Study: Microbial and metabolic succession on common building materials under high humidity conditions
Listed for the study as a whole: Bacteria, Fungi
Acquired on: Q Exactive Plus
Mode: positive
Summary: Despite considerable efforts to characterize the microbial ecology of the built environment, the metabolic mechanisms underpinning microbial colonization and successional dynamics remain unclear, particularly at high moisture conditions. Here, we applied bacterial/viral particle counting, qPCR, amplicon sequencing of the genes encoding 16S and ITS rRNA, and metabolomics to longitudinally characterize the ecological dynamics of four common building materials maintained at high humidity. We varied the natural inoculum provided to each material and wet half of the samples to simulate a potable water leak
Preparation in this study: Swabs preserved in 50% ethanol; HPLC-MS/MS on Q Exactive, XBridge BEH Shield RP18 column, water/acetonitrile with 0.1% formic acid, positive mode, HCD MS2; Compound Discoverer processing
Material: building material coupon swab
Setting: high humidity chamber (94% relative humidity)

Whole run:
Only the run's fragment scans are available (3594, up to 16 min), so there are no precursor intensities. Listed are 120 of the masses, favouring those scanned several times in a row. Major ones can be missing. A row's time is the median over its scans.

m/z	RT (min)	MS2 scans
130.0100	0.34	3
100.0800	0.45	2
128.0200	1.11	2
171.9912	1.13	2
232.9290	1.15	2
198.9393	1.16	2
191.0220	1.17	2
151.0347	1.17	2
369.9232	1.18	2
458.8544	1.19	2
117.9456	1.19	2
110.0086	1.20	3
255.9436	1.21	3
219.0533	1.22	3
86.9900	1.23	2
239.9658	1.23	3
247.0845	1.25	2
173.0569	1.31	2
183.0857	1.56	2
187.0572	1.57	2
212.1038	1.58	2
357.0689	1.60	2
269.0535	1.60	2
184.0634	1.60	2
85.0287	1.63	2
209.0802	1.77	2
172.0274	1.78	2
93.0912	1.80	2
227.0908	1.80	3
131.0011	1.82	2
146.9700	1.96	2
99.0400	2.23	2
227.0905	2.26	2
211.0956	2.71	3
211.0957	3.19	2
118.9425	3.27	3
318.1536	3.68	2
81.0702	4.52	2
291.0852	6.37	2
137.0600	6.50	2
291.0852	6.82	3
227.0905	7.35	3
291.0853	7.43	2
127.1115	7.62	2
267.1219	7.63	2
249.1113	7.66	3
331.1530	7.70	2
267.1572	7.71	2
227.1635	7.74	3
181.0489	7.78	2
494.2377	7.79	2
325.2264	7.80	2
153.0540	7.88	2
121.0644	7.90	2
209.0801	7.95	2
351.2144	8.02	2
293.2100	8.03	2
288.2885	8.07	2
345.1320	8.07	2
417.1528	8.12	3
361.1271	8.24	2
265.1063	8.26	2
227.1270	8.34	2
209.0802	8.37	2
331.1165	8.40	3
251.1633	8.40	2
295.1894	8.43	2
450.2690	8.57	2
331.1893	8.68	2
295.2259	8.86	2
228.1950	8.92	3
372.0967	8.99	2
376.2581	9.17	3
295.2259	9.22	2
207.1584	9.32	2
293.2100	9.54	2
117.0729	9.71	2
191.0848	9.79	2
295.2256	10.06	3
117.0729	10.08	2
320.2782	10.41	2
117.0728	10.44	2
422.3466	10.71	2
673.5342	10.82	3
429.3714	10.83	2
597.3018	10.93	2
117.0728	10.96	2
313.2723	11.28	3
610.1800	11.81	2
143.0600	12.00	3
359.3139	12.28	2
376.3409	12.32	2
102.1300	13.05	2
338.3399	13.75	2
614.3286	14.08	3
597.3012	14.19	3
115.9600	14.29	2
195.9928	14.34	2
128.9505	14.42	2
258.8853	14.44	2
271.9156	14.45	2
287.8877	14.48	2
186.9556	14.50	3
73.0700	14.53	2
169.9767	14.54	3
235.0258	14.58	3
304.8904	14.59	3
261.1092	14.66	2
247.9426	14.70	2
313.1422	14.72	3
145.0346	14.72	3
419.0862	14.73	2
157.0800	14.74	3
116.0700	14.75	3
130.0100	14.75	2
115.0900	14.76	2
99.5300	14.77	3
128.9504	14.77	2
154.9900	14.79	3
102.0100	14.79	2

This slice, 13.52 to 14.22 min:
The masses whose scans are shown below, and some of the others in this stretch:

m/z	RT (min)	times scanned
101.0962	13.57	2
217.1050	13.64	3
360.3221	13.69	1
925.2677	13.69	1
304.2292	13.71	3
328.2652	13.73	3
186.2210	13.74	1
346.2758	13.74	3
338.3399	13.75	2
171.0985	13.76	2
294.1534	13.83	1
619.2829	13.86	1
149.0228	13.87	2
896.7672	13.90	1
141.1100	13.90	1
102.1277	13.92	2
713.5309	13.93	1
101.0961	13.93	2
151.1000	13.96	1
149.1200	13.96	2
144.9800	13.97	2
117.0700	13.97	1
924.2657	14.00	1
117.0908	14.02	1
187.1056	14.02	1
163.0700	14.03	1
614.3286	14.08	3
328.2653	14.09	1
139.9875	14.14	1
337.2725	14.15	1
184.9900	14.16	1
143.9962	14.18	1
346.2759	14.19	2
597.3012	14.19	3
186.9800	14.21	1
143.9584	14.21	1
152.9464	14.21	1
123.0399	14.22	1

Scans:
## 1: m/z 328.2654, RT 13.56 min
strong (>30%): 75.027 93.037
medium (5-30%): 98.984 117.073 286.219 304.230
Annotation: Tentative formulas, best first: C19H38NOS+ 0.41.

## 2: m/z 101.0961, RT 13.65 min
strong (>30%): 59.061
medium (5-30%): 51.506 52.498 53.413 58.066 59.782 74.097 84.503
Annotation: Best ion formula, uncertain: C6H13O+. This scan alone may not settle the call. Some main peaks are unassigned, so the spectrum may be mixed.

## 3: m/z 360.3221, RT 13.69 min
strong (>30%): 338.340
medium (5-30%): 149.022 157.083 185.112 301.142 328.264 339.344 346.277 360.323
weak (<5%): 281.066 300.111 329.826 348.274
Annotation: Ion formula C22H43NNaO+; adduct and structure open. This ion alone may not settle the call. Some main peaks are unassigned, so the spectrum may be mixed.

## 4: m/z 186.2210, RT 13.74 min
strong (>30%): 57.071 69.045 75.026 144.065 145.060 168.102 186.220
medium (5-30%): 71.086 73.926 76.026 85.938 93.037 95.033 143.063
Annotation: Ion formula C12H28N+; adduct and structure open. This scan alone may not settle the call. Some main peaks are unassigned, so the spectrum may be mixed.

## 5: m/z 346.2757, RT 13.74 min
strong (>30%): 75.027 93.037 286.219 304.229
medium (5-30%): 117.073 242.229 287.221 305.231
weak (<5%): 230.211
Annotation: Tentative formulas, best first: C19H40NO2S+ 0.11. Losses from the precursor: C3H6 to 304.229.

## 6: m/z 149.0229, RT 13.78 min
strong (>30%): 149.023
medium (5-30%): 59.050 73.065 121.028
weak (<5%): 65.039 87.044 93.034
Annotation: Fragments: 121.028 C7H5O2+, 93.034 C6H5O+, 65.039 C5H5+. Ion formula C8H5O3+; adduct and structure open.

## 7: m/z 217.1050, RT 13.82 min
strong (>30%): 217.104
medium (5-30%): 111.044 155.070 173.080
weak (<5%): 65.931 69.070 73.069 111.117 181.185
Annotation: Not annotated.

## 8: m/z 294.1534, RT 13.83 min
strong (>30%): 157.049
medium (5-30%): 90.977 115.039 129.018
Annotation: Peaks explained: 157.049 C7H9O4+, 129.018 C5H5O4+. [M+NH4]+ of C12H20O7, probably Triethyl citrate, CCOC(=O)CC(O)(CC(=O)OCC)C(=O)OCC. Confidence 0.86. Likely class: Carboxylic acids and derivatives.
Chance of each structure for C12H20O7 [M+NH4]+:
  Triethyl citrate, CCOC(=O)CC(O)(CC(=O)OCC)C(=O)OCC (0.86)
  something else (0.14)

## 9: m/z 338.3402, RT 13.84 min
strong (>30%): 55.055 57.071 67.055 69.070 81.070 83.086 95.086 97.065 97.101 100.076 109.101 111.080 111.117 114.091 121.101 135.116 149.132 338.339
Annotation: Fragments: 97.101 C7H13+, 83.086 C6H11+, 81.070 C6H9+, 69.070 C5H9+. FA 22:1 amide, C22H43NO, [M+H]+ (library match).

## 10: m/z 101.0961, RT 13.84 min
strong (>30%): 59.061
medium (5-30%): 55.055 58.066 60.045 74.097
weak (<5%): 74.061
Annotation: Best ion formula, uncertain: C6H13O+. This scan alone may not settle the call. Some main peaks are unassigned, so the spectrum may be mixed.

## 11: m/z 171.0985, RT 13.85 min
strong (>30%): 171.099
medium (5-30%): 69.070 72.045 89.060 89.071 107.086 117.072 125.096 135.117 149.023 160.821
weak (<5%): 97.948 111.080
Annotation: Small ions: 89.060 C4H9O2+.

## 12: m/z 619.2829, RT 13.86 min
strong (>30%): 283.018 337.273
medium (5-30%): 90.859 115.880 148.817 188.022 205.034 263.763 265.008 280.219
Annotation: A weak lead: LPI 18:2, C27H49O12P, [M+Na]+. This ion alone may not settle the call. Confidence 0.55.

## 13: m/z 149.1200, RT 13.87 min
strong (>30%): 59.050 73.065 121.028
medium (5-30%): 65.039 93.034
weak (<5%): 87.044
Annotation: No annotation.

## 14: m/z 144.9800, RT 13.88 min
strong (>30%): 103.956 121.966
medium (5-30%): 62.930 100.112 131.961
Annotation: Likely inorganic or metal-containing ion. Confidence 0.80.

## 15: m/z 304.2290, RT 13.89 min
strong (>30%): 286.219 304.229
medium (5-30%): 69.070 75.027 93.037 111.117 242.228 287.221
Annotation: Tentative formulas, best first: C16H34NO2S+ 0.44. Losses from the precursor: H2O to 286.219. Small ions: 111.117 C8H15+, 69.070 C5H9+.

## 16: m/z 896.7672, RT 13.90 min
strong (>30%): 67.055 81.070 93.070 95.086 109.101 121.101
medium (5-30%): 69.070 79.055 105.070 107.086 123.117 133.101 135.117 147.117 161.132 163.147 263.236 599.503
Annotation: Assigned product ions: 95.086 C7H11+, 81.070 C6H9+, 67.055 C5H7+. Lipid: TG 54:6 (C57H98O6, [M+NH4]+).

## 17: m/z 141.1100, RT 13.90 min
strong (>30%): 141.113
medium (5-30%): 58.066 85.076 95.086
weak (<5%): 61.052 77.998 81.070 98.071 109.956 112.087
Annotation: Small ions: 58.066 C3H8N+.

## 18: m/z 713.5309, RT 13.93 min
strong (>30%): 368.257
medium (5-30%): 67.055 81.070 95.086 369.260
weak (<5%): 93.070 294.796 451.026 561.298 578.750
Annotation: Tentative formulas, best first: C39H73N2O9+ 0.12. Small ions: 95.086 C7H11+, 81.070 C6H9+, 67.055 C5H7+.

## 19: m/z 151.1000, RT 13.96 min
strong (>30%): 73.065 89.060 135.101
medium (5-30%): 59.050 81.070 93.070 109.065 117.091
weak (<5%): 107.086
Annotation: Small ions: 109.065 C7H9O+, 93.070 C7H9+, 81.070 C6H9+.

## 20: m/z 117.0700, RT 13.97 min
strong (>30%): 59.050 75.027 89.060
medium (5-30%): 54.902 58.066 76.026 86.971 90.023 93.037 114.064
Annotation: Best ion formula, uncertain: C9H9+. This ion alone may not settle the call. Some main peaks are unassigned, so the spectrum may be mixed.

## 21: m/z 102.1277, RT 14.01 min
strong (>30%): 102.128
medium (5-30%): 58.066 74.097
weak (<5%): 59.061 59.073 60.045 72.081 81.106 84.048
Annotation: Fragment formulas: 74.097 C4H12N+, 58.066 C3H8N+. Likely formula C6H15N ([M+H]+, ion C6H16N+). Confidence 0.89. Likely class: Organonitrogen compounds.
Chance of each structure for C6H15N [M+H]+:
  Triethylamine, CCN(CC)CC (0.44)
  something else (0.56)

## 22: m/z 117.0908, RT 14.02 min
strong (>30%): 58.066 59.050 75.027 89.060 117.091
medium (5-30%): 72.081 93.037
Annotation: Assigned ions: 89.060 C4H9O2+, 59.050 C3H7O+. Best ion formula, uncertain: C6H13O2+. Possibly formed in the source. Some main peaks are unassigned, so the spectrum may be mixed.

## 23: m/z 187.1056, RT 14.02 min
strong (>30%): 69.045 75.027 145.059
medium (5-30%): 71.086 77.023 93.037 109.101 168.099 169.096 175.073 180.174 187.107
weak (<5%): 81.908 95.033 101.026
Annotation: Losses from the precursor: H2O to 169.096, C3H6 to 145.059. Small ions: 109.101 C8H13+, 77.023 C2H5O3+.

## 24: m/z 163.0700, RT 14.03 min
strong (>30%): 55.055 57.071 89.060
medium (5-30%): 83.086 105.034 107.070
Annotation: Tentative formulas, best first: C5H11N2O4+ 0.33. Small ions: 107.070 C4H11O3+, 89.060 C4H9O2+.

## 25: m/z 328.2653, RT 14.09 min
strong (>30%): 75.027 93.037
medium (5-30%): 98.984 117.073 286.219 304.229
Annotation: Tentative formulas, best first: C19H38NOS+ 0.41. Losses from the precursor: C3H6 to 286.219.

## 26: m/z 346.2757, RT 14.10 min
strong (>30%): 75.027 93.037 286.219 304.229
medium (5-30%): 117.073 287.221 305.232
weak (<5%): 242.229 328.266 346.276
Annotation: Peaks explained: 328.266 C19H38NOS+, 304.229 C16H34NO2S+, 286.219 C16H32NOS+, 117.073 C6H13S+, 93.037 C3H9OS+, 75.027 C3H7S+. Formula only (level 4): C19H39NO2S, [M+H]+.

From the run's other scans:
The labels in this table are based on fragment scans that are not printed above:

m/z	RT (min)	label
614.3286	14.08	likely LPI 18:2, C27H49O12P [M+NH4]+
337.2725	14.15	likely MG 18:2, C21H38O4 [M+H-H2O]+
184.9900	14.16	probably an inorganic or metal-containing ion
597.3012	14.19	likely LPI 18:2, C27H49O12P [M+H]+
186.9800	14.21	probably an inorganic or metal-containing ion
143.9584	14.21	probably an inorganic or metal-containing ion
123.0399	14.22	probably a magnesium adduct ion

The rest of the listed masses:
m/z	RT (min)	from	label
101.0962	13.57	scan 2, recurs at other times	tentatively C6H13O+ (the spectrum may be mixed) (perhaps background, or a peak's tail)
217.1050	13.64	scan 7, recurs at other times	no label (perhaps background, or a peak's tail)
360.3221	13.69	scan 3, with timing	probably [M+Na]+ of the molecule that gives 338.3399 (putatively FA 22:1 amide), usually a lab contaminant
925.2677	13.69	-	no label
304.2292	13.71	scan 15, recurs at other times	no label (perhaps background, or a peak's tail)
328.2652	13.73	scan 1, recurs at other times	no label (perhaps background, or a peak's tail)
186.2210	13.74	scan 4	probably C12H28N+ (the spectrum may be mixed)
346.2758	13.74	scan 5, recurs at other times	no label (perhaps background, or a peak's tail)
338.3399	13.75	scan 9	putatively FA 22:1 amide, C22H43NO [M+H]+, usually a lab contaminant
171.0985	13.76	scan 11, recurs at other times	no label (perhaps background, or a peak's tail)
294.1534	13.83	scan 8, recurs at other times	likely Triethyl citrate, C12H20O7 [M+NH4]+, usually a lab contaminant (perhaps background, or a peak's tail)
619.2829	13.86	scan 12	tentatively LPI 18:2, C27H49O12P [M+Na]+
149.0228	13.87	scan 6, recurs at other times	probably C8H5O3+ (perhaps background, or a peak's tail)
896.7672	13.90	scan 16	TG 54:6, C57H98O6 [M+NH4]+
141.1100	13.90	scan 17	no label
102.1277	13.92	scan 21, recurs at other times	probably C6H15N [M+H]+ (perhaps background, or a peak's tail)
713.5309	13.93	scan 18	no label
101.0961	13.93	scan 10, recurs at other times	tentatively C6H13O+ (the spectrum may be mixed) (perhaps background, or a peak's tail)
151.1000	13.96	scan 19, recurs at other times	no label (perhaps background, or a peak's tail)
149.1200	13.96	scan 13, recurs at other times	no label (perhaps background, or a peak's tail)
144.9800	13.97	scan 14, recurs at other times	probably an inorganic or metal-containing ion (perhaps background, or a peak's tail)
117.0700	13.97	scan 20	tentatively C9H9+ (the spectrum may be mixed)
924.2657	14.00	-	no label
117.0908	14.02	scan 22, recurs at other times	tentatively C6H13O2+ (the spectrum may be mixed) (perhaps background, or a peak's tail)
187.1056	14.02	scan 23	no label
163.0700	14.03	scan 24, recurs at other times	no label (perhaps background, or a peak's tail)
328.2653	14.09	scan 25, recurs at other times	no label (perhaps background, or a peak's tail)
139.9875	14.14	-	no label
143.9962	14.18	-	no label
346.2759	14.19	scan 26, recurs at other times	probably C19H39NO2S [M+H]+ (perhaps background, or a peak's tail)
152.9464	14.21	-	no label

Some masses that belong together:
- At 13.75 min, 2 masses probably come from one molecule, putatively FA 22:1 amide (C22H43NO), usually a lab contaminant: 338.3399 [M+H]+ and 360.3221 [M+Na]+.